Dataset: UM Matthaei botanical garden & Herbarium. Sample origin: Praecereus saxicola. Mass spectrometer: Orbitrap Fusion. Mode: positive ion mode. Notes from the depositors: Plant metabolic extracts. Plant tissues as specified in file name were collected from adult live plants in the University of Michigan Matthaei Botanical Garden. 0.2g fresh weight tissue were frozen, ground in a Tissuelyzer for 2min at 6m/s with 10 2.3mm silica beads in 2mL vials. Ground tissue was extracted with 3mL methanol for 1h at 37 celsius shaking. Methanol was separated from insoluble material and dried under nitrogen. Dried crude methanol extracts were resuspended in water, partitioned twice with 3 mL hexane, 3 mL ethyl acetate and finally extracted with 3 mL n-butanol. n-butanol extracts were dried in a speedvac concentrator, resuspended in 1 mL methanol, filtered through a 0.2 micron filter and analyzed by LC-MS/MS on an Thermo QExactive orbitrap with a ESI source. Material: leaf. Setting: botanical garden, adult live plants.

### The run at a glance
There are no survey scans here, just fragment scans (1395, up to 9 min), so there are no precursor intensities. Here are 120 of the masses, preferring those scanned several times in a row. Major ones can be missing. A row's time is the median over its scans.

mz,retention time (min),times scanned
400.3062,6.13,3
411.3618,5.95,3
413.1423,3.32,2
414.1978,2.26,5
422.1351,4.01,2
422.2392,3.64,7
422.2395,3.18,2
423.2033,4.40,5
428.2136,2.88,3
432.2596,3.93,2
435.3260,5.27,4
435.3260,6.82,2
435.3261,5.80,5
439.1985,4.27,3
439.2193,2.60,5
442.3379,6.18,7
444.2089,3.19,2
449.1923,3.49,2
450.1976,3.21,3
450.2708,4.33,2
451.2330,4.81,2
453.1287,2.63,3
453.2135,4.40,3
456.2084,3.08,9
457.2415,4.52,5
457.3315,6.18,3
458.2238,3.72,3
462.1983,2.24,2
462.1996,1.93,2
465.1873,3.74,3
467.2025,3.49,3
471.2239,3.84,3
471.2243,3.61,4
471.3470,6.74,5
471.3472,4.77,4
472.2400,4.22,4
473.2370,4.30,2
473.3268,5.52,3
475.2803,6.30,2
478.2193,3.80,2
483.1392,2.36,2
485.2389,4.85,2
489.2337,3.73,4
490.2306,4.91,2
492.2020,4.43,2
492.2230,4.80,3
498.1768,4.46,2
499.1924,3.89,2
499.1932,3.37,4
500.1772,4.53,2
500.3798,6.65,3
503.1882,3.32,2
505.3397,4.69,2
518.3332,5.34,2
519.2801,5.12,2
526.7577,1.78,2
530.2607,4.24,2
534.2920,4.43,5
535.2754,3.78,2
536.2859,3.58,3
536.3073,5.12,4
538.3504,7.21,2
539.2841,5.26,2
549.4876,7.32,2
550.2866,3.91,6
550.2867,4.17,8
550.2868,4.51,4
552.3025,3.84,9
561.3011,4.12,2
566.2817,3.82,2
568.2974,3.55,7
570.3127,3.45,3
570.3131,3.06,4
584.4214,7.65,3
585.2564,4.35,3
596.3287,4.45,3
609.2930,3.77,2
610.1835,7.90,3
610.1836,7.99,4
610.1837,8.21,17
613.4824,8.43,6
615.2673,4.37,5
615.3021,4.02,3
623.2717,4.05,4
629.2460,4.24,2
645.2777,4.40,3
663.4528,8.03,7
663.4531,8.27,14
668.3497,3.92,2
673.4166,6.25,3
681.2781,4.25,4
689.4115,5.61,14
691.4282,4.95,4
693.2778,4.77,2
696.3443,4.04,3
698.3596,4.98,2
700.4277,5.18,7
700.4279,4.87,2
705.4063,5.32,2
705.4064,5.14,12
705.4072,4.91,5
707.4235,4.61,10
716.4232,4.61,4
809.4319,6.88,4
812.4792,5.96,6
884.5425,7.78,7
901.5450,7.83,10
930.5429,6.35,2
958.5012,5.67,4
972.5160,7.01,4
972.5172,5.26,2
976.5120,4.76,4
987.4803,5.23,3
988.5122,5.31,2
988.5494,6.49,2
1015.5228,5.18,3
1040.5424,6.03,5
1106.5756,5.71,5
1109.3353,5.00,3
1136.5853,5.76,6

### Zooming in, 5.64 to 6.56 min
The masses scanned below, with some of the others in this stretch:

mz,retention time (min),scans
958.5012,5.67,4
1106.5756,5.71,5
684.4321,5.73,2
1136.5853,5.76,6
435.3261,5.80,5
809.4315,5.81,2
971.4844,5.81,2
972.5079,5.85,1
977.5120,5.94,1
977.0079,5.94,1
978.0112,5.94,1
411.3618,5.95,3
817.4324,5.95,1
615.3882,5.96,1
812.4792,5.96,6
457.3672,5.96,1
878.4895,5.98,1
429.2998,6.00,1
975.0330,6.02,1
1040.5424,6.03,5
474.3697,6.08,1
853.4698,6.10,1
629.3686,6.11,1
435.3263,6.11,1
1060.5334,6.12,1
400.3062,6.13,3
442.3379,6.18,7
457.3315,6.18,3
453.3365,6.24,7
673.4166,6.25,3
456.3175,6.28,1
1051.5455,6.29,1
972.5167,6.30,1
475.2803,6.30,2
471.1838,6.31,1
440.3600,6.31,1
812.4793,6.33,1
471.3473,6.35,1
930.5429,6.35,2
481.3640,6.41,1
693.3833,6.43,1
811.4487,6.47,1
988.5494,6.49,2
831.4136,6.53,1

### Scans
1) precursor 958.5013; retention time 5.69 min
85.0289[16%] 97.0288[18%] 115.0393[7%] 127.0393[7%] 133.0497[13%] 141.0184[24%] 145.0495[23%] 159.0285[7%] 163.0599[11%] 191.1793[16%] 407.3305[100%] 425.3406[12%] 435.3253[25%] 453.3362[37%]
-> Likely formula C47H72O19 ([M+NH4]+, ion C47H76NO19+). Estimated probability 0.97.
Peak assignments:
  453.3362: C30H45O3+
  435.3253: C30H43O2+
  425.3406: C29H45O2+
  407.3305: C29H43O+
  191.1793: C14H23+
  163.0599: C6H11O5+
  159.0285: C6H7O5+
  145.0495: C6H9O4+
  141.0184: C6H5O4+
  133.0497: C5H9O4+
  127.0393: C6H7O3+
  115.0393: C5H7O3+
  97.0288: C5H5O2+
  85.0289: C4H5O2+

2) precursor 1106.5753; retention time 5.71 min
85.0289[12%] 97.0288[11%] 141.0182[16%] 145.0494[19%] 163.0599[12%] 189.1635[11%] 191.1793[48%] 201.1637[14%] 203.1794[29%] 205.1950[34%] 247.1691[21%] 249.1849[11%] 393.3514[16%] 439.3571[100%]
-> Likely formula C53H84O23 ([M+NH4]+, ion C53H88NO23+). Estimated probability 0.95.
Peak assignments:
  439.3571: C30H47O2+
  393.3514: C29H45+
  249.1849: C16H25O2+
  247.1691: C16H23O2+
  205.1950: C15H25+
  203.1794: C15H23+
  201.1637: C15H21+
  191.1793: C14H23+
  189.1635: C14H21+
  163.0599: C6H11O5+
  145.0494: C6H9O4+
  141.0182: C6H5O4+
  97.0288: C5H5O2+
  85.0289: C4H5O2+
Structure candidates for C53H84O23 [M+NH4]+, most likely first:
  CC1(C)CCC2(C(=O)OC3OC(CO)C(O)C(O)C3O)CCC3(C)C(=CCC4C5(C)CCC(OC6OC(C(=O)O)C(O)C(OC7OC(CO)C(O)C(O)C7O)C6OC6OC(CO)C(O)C6O)C(C)(C)C5CCC43C)C2C1: 7%
  Kalopanax-Saponin F, CC1(C)CCC2(C(=O)OC3OC(CO)C(O)C(O)C3O)CCC3(C)C(=CCC4C5(C)CCC(OC6OC(C(=O)O)C(O)C(OC7OC(CO)C(O)C(O)C7O)C6OC6OCC(O)C(O)C6O)C(C)(C)C5CCC43C)C2C1: 5%
  Tarasaponin IV, CC1(C)CCC2(C(=O)OC3OC(CO)C(O)C(O)C3O)CCC3(C)C(=CCC4C5(C)CCC(OC6OC(C(=O)O)C(OC7OC(CO)C(O)C7O)C(O)C6OC6OC(CO)C(O)C(O)C6O)C(C)(C)C5CCC43C)C2C1: 4%
  other: 84%

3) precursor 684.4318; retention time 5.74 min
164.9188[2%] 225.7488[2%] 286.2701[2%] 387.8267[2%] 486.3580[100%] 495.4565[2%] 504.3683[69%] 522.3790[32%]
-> Composition C36H62NO11+; not identified further. Estimated probability 0.97.
Peak assignments:
  522.3790: C30H52NO6+
  504.3683: C30H50NO5+
  486.3580: C30H48NO4+

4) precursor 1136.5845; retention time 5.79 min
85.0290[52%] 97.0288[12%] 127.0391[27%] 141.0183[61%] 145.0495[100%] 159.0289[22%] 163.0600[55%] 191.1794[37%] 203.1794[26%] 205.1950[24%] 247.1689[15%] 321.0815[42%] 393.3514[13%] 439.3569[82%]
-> Likely formula C54H86O24 ([M+NH4]+, ion C54H90NO24+). Estimated probability 1.00.
Peak assignments:
  439.3569: C30H47O2+
  393.3514: C29H45+
  321.0815: C12H17O10+
  247.1689: C16H23O2+
  205.1950: C15H25+
  203.1794: C15H23+
  191.1794: C14H23+
  163.0600: C6H11O5+
  159.0289: C6H7O5+
  145.0495: C6H9O4+
  141.0183: C6H5O4+
  127.0391: C6H7O3+
  97.0288: C5H5O2+
  85.0290: C4H5O2+
Structure candidates for C54H86O24 [M+NH4]+, most likely first:
  Calendulaglycoside A, CC1(C)CCC2(C(=O)OC3OC(CO)C(O)C(O)C3O)CCC3(C)C(=CCC4C5(C)CCC(OC6OC(C(=O)O)C(O)C(OC7OC(CO)C(O)C(O)C7O)C6OC6OC(CO)C(O)C(O)C6O)C(C)(C)C5CCC43C)C2C1: 9%
  CC1(C)CCC2(C(=O)OC3OC(COC4OC(CO)C(O)C(O)C4O)C(O)C(O)C3O)CCC3(C)C(=CCC4C5(C)CCC(OC6OC(C(=O)O)C(O)C(OC7OC(CO)C(O)C(O)C7O)C6O)C(C)(C)C5CCC43C)C2C1: 5%
  other: 86%

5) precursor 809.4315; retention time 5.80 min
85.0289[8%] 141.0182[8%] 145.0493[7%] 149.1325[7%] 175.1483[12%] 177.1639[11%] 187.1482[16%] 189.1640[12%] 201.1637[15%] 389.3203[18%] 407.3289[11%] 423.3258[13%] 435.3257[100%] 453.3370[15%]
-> Composition C42H65O15+; not identified further. Estimated probability 1.00.
Peak assignments:
  453.3370: C30H45O3+
  435.3257: C30H43O2+
  423.3258: C29H43O2+
  389.3203: C29H41+
  201.1637: C15H21+
  189.1640: C14H21+
  187.1482: C14H19+
  177.1639: C13H21+
  175.1483: C13H19+
  149.1325: C11H17+
  145.0493: C6H9O4+
  141.0182: C6H5O4+
  85.0289: C4H5O2+

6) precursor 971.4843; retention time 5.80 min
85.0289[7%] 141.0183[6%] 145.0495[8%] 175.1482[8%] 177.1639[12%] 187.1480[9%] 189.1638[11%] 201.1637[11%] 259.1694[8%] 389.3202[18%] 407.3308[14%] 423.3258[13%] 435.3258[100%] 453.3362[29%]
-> Composition C48H75O20+; not identified further. Estimated probability 0.99.
Peak assignments:
  453.3362: C30H45O3+
  435.3258: C30H43O2+
  423.3258: C29H43O2+
  407.3308: C29H43O+
  389.3202: C29H41+
  259.1694: C17H23O2+
  201.1637: C15H21+
  189.1638: C14H21+
  187.1480: C14H19+
  177.1639: C13H21+
  175.1482: C13H19+
  145.0495: C6H9O4+
  141.0183: C6H5O4+
  85.0289: C4H5O2+

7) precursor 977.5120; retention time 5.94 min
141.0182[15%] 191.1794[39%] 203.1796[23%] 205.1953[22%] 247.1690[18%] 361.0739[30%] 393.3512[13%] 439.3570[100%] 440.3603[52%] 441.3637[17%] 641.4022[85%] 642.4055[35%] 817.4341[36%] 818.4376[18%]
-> By mass alone: 141.0182 C6H5O4+. No formula scored well. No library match.

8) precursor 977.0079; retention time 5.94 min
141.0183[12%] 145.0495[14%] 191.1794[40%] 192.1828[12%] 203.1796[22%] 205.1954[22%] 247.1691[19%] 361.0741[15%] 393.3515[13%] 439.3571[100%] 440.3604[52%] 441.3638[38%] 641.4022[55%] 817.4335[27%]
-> By mass alone: 145.0495 C6H9O4+, 141.0183 C6H5O4+. No formula scored well. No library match.

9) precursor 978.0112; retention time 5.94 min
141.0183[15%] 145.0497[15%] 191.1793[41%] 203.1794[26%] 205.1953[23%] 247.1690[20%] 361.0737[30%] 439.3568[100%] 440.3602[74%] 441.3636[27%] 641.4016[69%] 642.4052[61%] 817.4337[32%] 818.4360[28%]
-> By mass alone: 145.0497 C6H9O4+, 141.0183 C6H5O4+. No formula scored well. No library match.

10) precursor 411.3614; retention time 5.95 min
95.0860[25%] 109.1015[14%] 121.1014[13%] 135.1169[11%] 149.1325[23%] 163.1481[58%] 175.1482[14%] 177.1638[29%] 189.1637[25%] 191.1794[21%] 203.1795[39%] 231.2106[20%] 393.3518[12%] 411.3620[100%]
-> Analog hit: Oleanolic acid | CC1(C)CCC2(C(=O)O)CCC3(C)C(=CCC4C5(C)CCC(O)C(C)(C)C5CCC43C)C2C1 | [M+H-H2O]+ | delta -27.9949 | -CO. That gives C29H47O+. The formula is firmer than the structure.
Peak assignments:
  411.3620: precursor
  393.3518: C29H45+ (H2O lost)
  231.2106: C17H27+
  203.1795: C15H23+
  191.1794: C14H23+
  189.1637: C14H21+
  177.1638: C13H21+
  175.1482: C13H19+
  163.1481: C12H19+
  149.1325: C11H17+
  135.1169: C10H15+
  121.1014: C9H13+
  109.1015: C8H13+
  95.0860: C7H11+

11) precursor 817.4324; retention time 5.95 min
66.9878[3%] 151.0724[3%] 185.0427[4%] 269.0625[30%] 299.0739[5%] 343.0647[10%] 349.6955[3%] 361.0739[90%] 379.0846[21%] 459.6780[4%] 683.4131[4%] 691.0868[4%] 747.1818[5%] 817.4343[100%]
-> [M+Na]+ of C42H66O14: Zingibroside R1, CC1(C)CCC2(C(=O)O)CCC3(C)C(=CCC4C5(C)CCC(OC6OC(C(=O)O)C(O)C(O)C6OC6OC(CO)C(O)C(O)C6O)C(C)(C)C5CCC43C)C2C1, or an isomer much like it. Estimated probability 0.93.
Peak assignments:
  817.4343: precursor
  683.4131: C38H60NaO9+
  379.0846: C12H20NaO12+
  361.0739: C12H18NaO11+
  299.0739: C11H16NaO8+
  269.0625: C10H14NaO7+
  185.0427: C6H10NaO5+
Structure candidates for C42H66O14 [M+Na]+, most likely first:
  Zingibroside R1, CC1(C)CCC2(C(=O)O)CCC3(C)C(=CCC4C5(C)CCC(OC6OC(C(=O)O)C(O)C(O)C6OC6OC(CO)C(O)C(O)C6O)C(C)(C)C5CCC43C)C2C1: 36%
  CC1(C)CC(=O)C2(C)CCC3(C)C(=CCC4C5(C)CCC(OC6OC(C(=O)O)C(O)C(O)C6OC6OC(CO)C(O)C(O)C6O)C(C)(CO)C5CCC43C)C2C1: 6%
  Calendulaglycoside E, CC1(C)CCC2(C(=O)O)CCC3(C)C(=CCC4C5(C)CCC(OC6OC(C(=O)O)C(OC7OC(CO)C(O)C(O)C7O)C(O)C6O)C(C)(C)C5CCC43C)C2C1: 6%
  CC1(C)CCC2(C(=O)O)CCC3(C)C(=CCC4C5(C)CCC(OC6OC(C(=O)O)C(O)C(OC7OC(CO)C(O)C(O)C7O)C6O)C(C)(C)C5CCC43C)C2C1: 4%
  other: 48%

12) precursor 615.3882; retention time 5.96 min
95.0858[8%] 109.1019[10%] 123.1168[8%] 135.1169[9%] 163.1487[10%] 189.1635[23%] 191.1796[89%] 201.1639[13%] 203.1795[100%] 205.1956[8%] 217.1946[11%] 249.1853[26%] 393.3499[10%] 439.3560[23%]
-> Tentatively Calenduloside E, CC1(C)CCC2(C(=O)O)CCC3(C)C(=CCC4C5(C)CCC(OC6OC(C(=O)O)C(O)C(O)C6O)C(C)(C)C5CCC43C)C2C1 or a related isomer (C36H56O9, [M+H-H2O]+). Estimated probability 0.58.
Peak assignments:
  439.3560: C30H47O2+
  249.1853: C16H25O2+
  217.1946: C16H25+
  205.1956: C15H25+
  203.1795: C15H23+
  201.1639: C15H21+
  191.1796: C14H23+
  189.1635: C14H21+
  163.1487: C12H19+
  135.1169: C10H15+
  123.1168: C9H15+
  109.1019: C8H13+
  95.0858: C7H11+

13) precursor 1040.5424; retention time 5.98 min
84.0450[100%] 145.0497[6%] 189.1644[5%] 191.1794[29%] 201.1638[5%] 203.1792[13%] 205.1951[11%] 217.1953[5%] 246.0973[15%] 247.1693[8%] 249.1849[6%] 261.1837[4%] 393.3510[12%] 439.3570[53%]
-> Tentative composition C52H82NO20+. This ion alone may not settle the call. Estimated probability 0.78.
Peak assignments:
  439.3570: C30H47O2+
  393.3510: C29H45+
  249.1849: C16H25O2+
  247.1693: C16H23O2+
  246.0973: C10H16NO6+
  217.1953: C16H25+
  205.1951: C15H25+
  203.1792: C15H23+
  201.1638: C15H21+
  191.1794: C14H23+
  189.1644: C14H21+
  145.0497: C6H9O4+
  84.0450: C4H6NO+

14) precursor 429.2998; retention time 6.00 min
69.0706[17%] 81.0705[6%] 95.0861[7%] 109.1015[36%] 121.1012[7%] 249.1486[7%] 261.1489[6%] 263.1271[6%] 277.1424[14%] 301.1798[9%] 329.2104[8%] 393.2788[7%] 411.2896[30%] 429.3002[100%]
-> Composition C27H41O4+; not identified further. Estimated probability 1.00.
Peak assignments:
  429.3002: precursor
  411.2896: C27H39O3+ (H2O lost)
  393.2788: C27H37O2+ (2 H2O lost)
  329.2104: C21H29O3+
  301.1798: C19H25O3+
  263.1271: C15H19O4+
  261.1489: C16H21O3+
  249.1486: C15H21O3+
  121.1012: C9H13+
  109.1015: C8H13+
  95.0861: C7H11+
  81.0705: C6H9+
  69.0706: C5H9+
Structure candidates for C27H44O6 [M+H-2H2O]+, most likely first:
  Ecdysone, CC(C(O)CCC(C)(C)O)C1CCC2(O)C3=CC(=O)C4CC(O)C(O)CC4(C)C3CCC12C: 17%
  other: 83%

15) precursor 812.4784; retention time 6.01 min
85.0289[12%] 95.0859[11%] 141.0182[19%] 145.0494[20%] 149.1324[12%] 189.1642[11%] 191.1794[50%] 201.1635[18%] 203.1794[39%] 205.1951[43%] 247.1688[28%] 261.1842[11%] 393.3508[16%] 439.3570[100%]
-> Comes out with scan 11, and the two masses fit one molecule, C42H66O14, as [M+Na]+ there and [M+NH4]+ here. The ion is then C42H70NO14+.
Peak assignments:
  439.3570: C30H47O2+
  393.3508: C29H45+
  261.1842: C17H25O2+
  247.1688: C16H23O2+
  205.1951: C15H25+
  203.1794: C15H23+
  201.1635: C15H21+
  191.1794: C14H23+
  189.1642: C14H21+
  149.1324: C11H17+
  145.0494: C6H9O4+
  141.0182: C6H5O4+
  95.0859: C7H11+
  85.0289: C4H5O2+
Structure candidates for C42H66O14 [M+NH4]+, most likely first:
  Calendulaglycoside E, CC1(C)CCC2(C(=O)O)CCC3(C)C(=CCC4C5(C)CCC(OC6OC(C(=O)O)C(OC7OC(CO)C(O)C(O)C7O)C(O)C6O)C(C)(C)C5CCC43C)C2C1: 7%
  CC1(C)CCC2(C(=O)O)CCC3(C)C(=CCC4C5(C)CCC(OC6OC(CO)C(O)C(O)C6OC6OC(C(=O)O)C(O)C(O)C6O)C(C)(C)C5CCC43C)C2C1: 4%
  other: 89%

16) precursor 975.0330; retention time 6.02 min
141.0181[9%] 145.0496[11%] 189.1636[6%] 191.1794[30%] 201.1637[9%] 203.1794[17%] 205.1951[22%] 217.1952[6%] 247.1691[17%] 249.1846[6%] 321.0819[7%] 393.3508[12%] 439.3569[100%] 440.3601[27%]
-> By mass alone: 145.0496 C6H9O4+, 141.0181 C6H5O4+. No formula scored well. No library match.

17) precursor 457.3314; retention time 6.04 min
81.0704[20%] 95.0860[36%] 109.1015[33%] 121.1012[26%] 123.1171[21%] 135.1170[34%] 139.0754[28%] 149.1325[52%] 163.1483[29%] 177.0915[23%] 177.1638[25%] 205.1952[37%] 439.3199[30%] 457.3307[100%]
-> Composition C29H45O4+; not identified further. Estimated probability 1.00.
Peak assignments:
  457.3307: precursor
  439.3199: C29H43O3+ (H2O lost)
  205.1952: C15H25+
  177.1638: C13H21+
  177.0915: C11H13O2+
  163.1483: C12H19+
  149.1325: C11H17+
  139.0754: C8H11O2+
  135.1170: C10H15+
  123.1171: C9H15+
  121.1012: C9H13+
  109.1015: C8H13+
  95.0860: C7H11+
  81.0704: C6H9+

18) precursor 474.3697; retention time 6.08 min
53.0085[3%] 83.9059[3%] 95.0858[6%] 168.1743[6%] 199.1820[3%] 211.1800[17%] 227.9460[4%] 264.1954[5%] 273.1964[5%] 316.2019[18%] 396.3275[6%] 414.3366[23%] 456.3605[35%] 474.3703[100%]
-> Losses from the precursor: H2O to 456.3605. By mass alone: 168.1743 C11H22N+, 95.0858 C7H11+. No formula scored well. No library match.

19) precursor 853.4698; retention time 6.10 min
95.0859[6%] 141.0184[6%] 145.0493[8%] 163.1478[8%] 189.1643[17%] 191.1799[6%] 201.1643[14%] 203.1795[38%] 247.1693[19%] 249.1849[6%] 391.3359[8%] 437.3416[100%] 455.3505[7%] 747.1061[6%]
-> By mass alone: 163.1478 C12H19+, 145.0493 C6H9O4+, 141.0184 C6H5O4+, 95.0859 C7H11+. No formula scored well. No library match.

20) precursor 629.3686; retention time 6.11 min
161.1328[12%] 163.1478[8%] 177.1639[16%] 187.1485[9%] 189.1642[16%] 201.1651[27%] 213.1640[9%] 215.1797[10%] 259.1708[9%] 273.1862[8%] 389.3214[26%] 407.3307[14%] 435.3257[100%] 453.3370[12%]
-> Tentative composition C36H53O9+. Estimated probability 0.63.
Peak assignments:
  453.3370: C30H45O3+
  435.3257: C30H43O2+
  407.3307: C29H43O+
  389.3214: C29H41+
  215.1797: C16H23+
  213.1640: C16H21+
  189.1642: C14H21+
  187.1485: C14H19+
  177.1639: C13H21+
  163.1478: C12H19+
  161.1328: C12H17+

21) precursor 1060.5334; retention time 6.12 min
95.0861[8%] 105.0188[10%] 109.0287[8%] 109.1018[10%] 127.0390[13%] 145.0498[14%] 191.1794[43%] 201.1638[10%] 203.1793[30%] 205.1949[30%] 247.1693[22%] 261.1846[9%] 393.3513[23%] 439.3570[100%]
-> Likely formula C51H78O22 ([M+NH4]+, ion C51H82NO22+). Estimated probability 0.98.
Peak assignments:
  439.3570: C30H47O2+
  393.3513: C29H45+
  261.1846: C17H25O2+
  247.1693: C16H23O2+
  205.1949: C15H25+
  203.1793: C15H23+
  201.1638: C15H21+
  191.1794: C14H23+
  145.0498: C6H9O4+
  127.0390: C6H7O3+
  109.1018: C8H13+
  109.0287: C6H5O2+
  105.0188: C3H5O4+
  95.0861: C7H11+

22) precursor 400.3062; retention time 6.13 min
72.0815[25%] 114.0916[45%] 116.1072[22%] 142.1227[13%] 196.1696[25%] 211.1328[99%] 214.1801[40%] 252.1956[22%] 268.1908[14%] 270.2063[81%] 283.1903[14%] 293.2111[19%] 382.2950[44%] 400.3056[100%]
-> Best formula C22H41NO5 as [M+H]+; not identified further.
Peak assignments:
  400.3056: precursor
  382.2950: C22H40NO4+ (H2O lost)
  283.1903: C16H27O4+
  270.2063: C15H28NO3+
  268.1908: C15H26NO3+
  252.1956: C15H26NO2+
  214.1801: C12H24NO2+
  211.1328: C12H19O3+
  196.1696: C12H22NO+
  142.1227: C8H16NO+
  116.1072: C6H14NO+
  114.0916: C6H12NO+
  72.0815: C4H10N+

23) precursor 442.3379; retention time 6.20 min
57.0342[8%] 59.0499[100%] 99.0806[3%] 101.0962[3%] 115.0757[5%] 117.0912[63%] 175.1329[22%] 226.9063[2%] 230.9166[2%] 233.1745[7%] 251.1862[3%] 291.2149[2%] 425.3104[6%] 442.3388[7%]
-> [M+NH4]+ of C21H44O8, probably PPG (7), CC(O)COC(C)COC(C)COC(C)COC(C)COC(C)COC(C)CO. Estimated probability 0.86.
Peak assignments:
  442.3388: precursor
  425.3104: C21H45O8+ (NH3 lost)
  233.1745: C12H25O4+
  175.1329: C9H19O3+
  117.0912: C6H13O2+
  115.0757: C6H11O2+
  59.0499: C3H7O+
  57.0342: C3H5O+
Structure candidates for C21H44O8 [M+NH4]+, most likely first:
  PPG (7), CC(O)COC(C)COC(C)COC(C)COC(C)COC(C)COC(C)CO: 86%
  CC(O)COCC(C)OCC(C)OCC(C)OCC(C)OCC(C)OCC(C)O: 3%
  other: 11%

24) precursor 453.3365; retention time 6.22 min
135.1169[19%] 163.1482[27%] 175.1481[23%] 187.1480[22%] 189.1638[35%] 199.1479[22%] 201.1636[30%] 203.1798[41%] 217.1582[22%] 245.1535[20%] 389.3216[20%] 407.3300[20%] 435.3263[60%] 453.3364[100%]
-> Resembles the [M+H-H2O]+ spectrum of Maslinic acid (CC1(C)CCC2(C(=O)O)CCC3(C)C(=CCC4C5(C)CC(O)C(O)C(C)(C)C5CCC43C)C2C1, m/z 455.3520); the precursor differs by -H2. That gives C30H45O3+. The scaffold is a hypothesis.
Peak assignments:
  453.3364: precursor
  435.3263: C30H43O2+ (H2O lost)
  407.3300: C29H43O+ (CH2O2 lost)
  203.1798: C15H23+
  201.1636: C15H21+
  199.1479: C15H19+
  189.1638: C14H21+
  187.1480: C14H19+
  175.1481: C13H19+
  163.1482: C12H19+
  135.1169: C10H15+

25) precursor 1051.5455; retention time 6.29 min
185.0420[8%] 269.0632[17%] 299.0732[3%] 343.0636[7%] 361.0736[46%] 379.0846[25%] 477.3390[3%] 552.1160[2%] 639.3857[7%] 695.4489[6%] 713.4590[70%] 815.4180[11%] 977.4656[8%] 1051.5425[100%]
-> Likely formula C26H42O10 ([2M+Na]+, ion C52H84NaO20+). This ion alone may not settle the call. Estimated probability 0.74.
Peak assignments:
  1051.5425: precursor
  815.4180: C42H64NaO14+
  713.4590: C40H66NaO9+
  695.4489: C40H64NaO8+
  639.3857: C36H56NaO8+
  379.0846: C12H20NaO12+
  361.0736: C12H18NaO11+
  343.0636: C12H16NaO10+
  269.0632: C10H14NaO7+
  185.0420: C6H10NaO5+

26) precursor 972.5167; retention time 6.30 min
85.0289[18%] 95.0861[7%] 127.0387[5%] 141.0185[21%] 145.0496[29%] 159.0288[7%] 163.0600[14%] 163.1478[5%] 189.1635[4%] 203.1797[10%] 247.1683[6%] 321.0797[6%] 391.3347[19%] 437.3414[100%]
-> Likely formula C48H74O19 ([M+NH4]+, ion C48H78NO19+). Estimated probability 0.96.
Peak assignments:
  437.3414: C30H45O2+
  247.1683: C16H23O2+
  203.1797: C15H23+
  163.1478: C12H19+
  163.0600: C6H11O5+
  159.0288: C6H7O5+
  145.0496: C6H9O4+
  141.0185: C6H5O4+
  127.0387: C6H7O3+
  95.0861: C7H11+
  85.0289: C4H5O2+

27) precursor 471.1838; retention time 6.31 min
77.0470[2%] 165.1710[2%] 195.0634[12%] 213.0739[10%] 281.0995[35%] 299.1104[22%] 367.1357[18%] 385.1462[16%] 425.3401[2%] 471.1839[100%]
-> [M+Na]+ of C20H32O11, probably CC(O)CC(=O)OC(C)CC(=O)OC(C)CC(=O)OC(C)CC(=O)OC(C)CC(=O)O. Estimated probability 0.78.
Peak assignments:
  471.1839: precursor
  385.1462: C16H26NaO9+ (C4H6O2 lost)
  367.1357: C16H24NaO8+
  299.1104: C12H20NaO7+
  281.0995: C12H18NaO6+
  213.0739: C8H14NaO5+
  195.0634: C8H12NaO4+
Structure candidates for C20H32O11 [M+Na]+, most likely first:
  CC(O)CC(=O)OC(C)CC(=O)OC(C)CC(=O)OC(C)CC(=O)OC(C)CC(=O)O: 78%
  other: 22%

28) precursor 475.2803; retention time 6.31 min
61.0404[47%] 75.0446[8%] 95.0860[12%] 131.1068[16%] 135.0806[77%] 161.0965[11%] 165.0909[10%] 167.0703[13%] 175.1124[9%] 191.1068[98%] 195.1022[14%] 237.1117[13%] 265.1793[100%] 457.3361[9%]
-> Likely formula C26H38N2O6 ([M+H]+, ion C26H39N2O6+). Estimated probability 0.77.
Peak assignments:
  265.1793: C16H25O3+
  237.1117: C13H17O4+
  195.1022: C11H15O3+
  191.1068: C12H15O2+
  175.1124: C12H15O+
  167.0703: C9H11O3+
  165.0909: C10H13O2+
  161.0965: C11H13O+
  135.0806: C9H11O+
  131.1068: C7H15O2+
  95.0860: C7H11+
  75.0446: C3H7O2+
Structure candidates for C26H38N2O6 [M+H]+, most likely first:
  CCCCOCC(O)COc1ccc(C(C)(C)c2ccc(OCC(O)COC(=N)N)cc2)cc1 (in silico): 11%
  other: 89%

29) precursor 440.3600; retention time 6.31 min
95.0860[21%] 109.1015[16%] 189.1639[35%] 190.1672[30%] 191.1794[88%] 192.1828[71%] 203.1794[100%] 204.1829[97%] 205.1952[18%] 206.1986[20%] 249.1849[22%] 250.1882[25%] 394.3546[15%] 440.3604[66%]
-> Composition C30H47O2+; not identified further. The selected precursor is its M+1 isotope peak. Estimated probability 0.98.

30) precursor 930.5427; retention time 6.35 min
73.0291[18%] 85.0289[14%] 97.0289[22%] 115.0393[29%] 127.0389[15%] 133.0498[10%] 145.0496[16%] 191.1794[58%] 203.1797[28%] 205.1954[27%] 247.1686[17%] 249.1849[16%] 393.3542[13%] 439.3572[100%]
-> Tentatively CC1(C)CCC2(C(=O)O)CCC3(C)C(=CCC4C5(C)CCC(OC6OC(COC7OCC(O)C(O)C7O)C(O)C(O)C6OC6OC(CO)C(O)C(O)C6O)C(C)(C)C5CCC43C)C2C1 or a related isomer (C47H76O17, [M+NH4]+). Estimated probability 0.53.
Peak assignments:
  439.3572: C30H47O2+
  249.1849: C16H25O2+
  247.1686: C16H23O2+
  205.1954: C15H25+
  203.1797: C15H23+
  191.1794: C14H23+
  145.0496: C6H9O4+
  133.0498: C5H9O4+
  127.0389: C6H7O3+
  115.0393: C5H7O3+
  97.0289: C5H5O2+
  85.0289: C4H5O2+
  73.0291: C3H5O2+

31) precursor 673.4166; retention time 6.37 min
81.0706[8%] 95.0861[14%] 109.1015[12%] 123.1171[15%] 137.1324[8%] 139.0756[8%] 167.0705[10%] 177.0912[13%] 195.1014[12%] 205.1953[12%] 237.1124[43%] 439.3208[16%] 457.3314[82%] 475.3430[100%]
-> By mass alone: 167.0705 C9H11O3+, 139.0756 C8H11O2+, 137.1324 C10H17+, 123.1171 C9H15+, 109.1015 C8H13+. Candidate ion formulas, none certain: C36H57N4O8+ 0.17. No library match.

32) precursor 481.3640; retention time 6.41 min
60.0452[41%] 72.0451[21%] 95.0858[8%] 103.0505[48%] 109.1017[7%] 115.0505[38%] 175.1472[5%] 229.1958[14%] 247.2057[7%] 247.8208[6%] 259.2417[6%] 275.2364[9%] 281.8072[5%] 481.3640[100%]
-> By mass alone: 115.0505 C4H7N2O2+, 109.1017 C8H13+, 103.0505 C3H7N2O2+, 95.0858 C7H11+. No formula scored well. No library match.

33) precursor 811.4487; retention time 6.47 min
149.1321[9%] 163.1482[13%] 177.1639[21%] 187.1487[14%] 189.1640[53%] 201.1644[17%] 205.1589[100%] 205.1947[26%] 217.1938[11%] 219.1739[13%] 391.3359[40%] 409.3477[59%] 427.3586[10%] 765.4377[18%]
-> Tentative composition C42H67O15+. A better scan would help confirm this. Estimated probability 0.71.
Peak assignments:
  409.3477: C29H45O+
  391.3359: C29H43+
  219.1739: C15H23O+
  205.1947: C15H25+
  205.1589: C14H21O+
  201.1644: C15H21+
  189.1640: C14H21+
  187.1487: C14H19+
  177.1639: C13H21+
  163.1482: C12H19+
  149.1321: C11H17+

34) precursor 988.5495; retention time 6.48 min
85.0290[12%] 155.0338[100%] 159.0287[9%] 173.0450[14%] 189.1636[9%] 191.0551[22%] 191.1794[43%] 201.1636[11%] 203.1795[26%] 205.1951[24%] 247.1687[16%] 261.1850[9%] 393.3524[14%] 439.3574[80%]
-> By mass alone: 173.0450 C7H9O5+, 159.0287 C6H7O5+, 155.0338 C7H7O4+. No formula scored well. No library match. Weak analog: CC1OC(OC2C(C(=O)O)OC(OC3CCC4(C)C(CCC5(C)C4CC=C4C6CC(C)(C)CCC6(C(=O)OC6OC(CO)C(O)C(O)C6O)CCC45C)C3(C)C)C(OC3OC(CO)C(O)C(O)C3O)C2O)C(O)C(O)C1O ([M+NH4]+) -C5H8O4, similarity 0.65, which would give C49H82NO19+.

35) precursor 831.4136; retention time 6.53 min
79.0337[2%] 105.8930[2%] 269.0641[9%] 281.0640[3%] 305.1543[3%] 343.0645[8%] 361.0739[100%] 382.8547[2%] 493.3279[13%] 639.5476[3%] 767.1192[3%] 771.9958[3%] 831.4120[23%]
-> Likely formula C42H64O15 ([M+Na]+, ion C42H64NaO15+). Estimated probability 0.91.
Peak assignments:
  831.4120: precursor
  493.3279: C30H46NaO4+
  361.0739: C12H18NaO11+
  343.0645: C12H16NaO10+
  269.0641: C10H14NaO7+

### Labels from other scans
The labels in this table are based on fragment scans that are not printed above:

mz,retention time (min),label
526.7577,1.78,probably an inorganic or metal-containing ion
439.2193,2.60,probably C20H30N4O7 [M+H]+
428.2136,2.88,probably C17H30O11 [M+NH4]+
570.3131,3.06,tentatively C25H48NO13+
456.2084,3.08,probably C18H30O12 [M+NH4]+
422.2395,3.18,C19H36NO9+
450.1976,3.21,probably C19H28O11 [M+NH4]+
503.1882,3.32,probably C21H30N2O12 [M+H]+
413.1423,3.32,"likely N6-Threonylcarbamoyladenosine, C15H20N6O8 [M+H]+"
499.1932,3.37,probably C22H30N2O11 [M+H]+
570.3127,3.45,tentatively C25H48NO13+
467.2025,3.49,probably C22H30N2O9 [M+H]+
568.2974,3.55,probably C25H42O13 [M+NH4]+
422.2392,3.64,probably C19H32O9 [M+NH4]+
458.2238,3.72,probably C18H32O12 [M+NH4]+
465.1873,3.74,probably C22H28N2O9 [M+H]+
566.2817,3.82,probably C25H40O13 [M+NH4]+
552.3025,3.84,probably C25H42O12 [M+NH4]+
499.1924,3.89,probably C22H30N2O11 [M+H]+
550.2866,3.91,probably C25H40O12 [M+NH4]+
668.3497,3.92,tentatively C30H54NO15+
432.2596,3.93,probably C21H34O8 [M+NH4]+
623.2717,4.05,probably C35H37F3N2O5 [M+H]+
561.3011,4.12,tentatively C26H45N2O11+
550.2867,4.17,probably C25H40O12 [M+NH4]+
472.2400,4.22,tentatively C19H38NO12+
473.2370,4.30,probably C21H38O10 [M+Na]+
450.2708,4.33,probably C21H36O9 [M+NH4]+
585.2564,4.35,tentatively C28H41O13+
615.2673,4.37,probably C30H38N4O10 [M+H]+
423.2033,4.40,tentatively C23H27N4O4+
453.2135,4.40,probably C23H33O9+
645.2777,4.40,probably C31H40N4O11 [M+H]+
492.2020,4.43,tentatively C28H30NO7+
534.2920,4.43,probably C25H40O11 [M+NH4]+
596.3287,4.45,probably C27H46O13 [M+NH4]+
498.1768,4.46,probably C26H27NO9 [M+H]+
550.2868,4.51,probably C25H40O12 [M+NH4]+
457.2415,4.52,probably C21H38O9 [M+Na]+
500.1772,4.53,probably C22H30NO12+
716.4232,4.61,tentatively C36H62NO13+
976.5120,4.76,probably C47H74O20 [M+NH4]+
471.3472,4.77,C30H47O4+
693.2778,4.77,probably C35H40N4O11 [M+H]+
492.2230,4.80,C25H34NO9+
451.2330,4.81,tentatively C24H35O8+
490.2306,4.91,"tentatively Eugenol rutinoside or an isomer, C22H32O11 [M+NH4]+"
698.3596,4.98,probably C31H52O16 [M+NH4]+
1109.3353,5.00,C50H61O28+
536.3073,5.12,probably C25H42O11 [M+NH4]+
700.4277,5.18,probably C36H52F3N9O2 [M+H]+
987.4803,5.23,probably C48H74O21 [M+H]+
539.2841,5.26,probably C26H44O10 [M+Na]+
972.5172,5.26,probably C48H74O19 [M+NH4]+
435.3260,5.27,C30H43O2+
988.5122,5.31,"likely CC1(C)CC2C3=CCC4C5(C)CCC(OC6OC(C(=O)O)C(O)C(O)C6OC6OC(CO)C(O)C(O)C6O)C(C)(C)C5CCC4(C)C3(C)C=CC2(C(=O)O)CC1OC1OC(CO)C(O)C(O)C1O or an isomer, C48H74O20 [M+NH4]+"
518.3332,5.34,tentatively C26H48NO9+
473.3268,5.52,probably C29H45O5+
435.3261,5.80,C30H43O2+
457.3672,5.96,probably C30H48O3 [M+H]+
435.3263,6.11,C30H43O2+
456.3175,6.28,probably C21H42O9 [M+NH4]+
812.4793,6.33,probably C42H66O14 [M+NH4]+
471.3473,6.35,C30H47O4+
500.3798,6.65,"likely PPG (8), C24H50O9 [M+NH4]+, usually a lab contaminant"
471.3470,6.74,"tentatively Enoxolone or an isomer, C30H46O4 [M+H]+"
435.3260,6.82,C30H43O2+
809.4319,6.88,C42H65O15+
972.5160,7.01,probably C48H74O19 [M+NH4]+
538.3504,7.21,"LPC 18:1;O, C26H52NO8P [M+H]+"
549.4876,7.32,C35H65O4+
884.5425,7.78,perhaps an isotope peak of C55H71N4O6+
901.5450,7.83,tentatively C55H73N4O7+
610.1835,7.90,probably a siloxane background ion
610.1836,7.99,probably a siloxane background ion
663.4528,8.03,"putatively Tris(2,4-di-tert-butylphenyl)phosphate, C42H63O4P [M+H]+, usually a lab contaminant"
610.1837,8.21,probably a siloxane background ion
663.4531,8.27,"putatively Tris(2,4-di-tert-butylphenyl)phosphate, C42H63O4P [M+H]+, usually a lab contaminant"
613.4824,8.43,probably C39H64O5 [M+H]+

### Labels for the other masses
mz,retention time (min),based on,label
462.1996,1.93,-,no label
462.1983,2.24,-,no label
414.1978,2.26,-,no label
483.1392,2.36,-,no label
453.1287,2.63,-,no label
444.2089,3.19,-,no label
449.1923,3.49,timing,probably [M+H-H2O]+ of the molecule that gives 467.2025 (C22H30N2O9)
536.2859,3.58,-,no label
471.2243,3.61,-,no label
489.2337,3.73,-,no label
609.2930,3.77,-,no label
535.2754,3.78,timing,probably [M+H]+ of the molecule that gives 552.3025 (C25H42O12)
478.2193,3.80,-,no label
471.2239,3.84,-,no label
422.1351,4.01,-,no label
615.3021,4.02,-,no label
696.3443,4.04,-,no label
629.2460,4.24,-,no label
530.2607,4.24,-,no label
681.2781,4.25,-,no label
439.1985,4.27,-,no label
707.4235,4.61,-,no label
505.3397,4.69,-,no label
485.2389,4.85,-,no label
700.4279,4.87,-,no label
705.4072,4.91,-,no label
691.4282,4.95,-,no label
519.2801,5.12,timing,probably [M+H]+ of the molecule that gives 536.3073 (C25H42O11)
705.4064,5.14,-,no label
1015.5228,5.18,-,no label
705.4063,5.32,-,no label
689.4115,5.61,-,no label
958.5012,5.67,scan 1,probably C47H72O19 [M+NH4]+
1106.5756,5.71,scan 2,probably C53H84O23 [M+NH4]+
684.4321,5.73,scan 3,C36H62NO11+
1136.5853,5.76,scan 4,probably C54H86O24 [M+NH4]+
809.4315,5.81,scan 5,C42H65O15+
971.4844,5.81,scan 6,C48H75O20+
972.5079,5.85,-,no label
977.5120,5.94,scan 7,no label
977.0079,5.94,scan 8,no label
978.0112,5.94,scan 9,no label
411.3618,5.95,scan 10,C29H47O+
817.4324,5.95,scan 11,"Zingibroside R1 or an isomer, C42H66O14 [M+Na]+"
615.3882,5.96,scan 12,"tentatively Calenduloside E or an isomer, C36H56O9 [M+H-H2O]+"
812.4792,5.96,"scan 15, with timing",probably [M+NH4]+ of the molecule that gives 817.4324 (Zingibroside R1 or an isomer)
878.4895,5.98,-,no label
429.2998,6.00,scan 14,C27H41O4+
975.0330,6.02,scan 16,no label
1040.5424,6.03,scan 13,tentatively C52H82NO20+
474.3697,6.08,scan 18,no label
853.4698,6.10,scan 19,no label
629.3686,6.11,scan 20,tentatively C36H53O9+
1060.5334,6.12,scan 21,probably C51H78O22 [M+NH4]+
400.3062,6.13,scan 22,probably C22H41NO5 [M+H]+
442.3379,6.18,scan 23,"likely PPG (7), C21H44O8 [M+NH4]+, usually a lab contaminant"
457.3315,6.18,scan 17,C29H45O4+
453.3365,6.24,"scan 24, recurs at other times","C30H45O3+ (perhaps background, or a peak's tail)"
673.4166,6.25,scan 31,no label
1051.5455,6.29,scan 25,probably C26H42O10 [2M+Na]+
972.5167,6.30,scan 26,probably C48H74O19 [M+NH4]+
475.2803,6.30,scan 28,probably C26H38N2O6 [M+H]+
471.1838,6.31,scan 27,"likely CC(O)CC(=O)OC(C)CC(=O)OC(C)CC(=O)OC(C)CC(=O)OC(C)CC(=O)O, C20H32O11 [M+Na]+"
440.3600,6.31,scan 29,perhaps an isotope peak of C30H47O2+
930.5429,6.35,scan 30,"tentatively CC1(C)CCC2(C(=O)O)CCC3(C)C(=CCC4C5(C)CCC(OC6OC(COC7OCC(O)C(O)C7O)C(O)C(O)C6OC6OC(CO)C(O)C(O)C6O)C(C)(C)C5CCC43C)C2C1 or an isomer, C47H76O17 [M+NH4]+"
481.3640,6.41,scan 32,no label
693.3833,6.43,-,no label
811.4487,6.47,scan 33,tentatively C42H67O15+
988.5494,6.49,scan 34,no label
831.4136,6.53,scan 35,probably C42H64O15 [M+Na]+
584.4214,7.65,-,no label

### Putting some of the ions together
- At 3.49 min, 2 masses probably come from one molecule, C22H30N2O9: 467.2025 [M+H]+ and 449.1923 [M+H-H2O]+.
- At 3.84 min, 2 masses probably come from one molecule, C25H42O12: 552.3025 [M+NH4]+ and 535.2754 [M+H]+.
- At 5.12 min, 2 masses probably come from one molecule, C25H42O11: 536.3073 [M+NH4]+ and 519.2801 [M+H]+.
- At 5.95 min, 2 masses probably come from one molecule, Zingibroside R1 or an isomer (C42H66O14): 817.4324 [M+Na]+ and 812.4792 [M+NH4]+.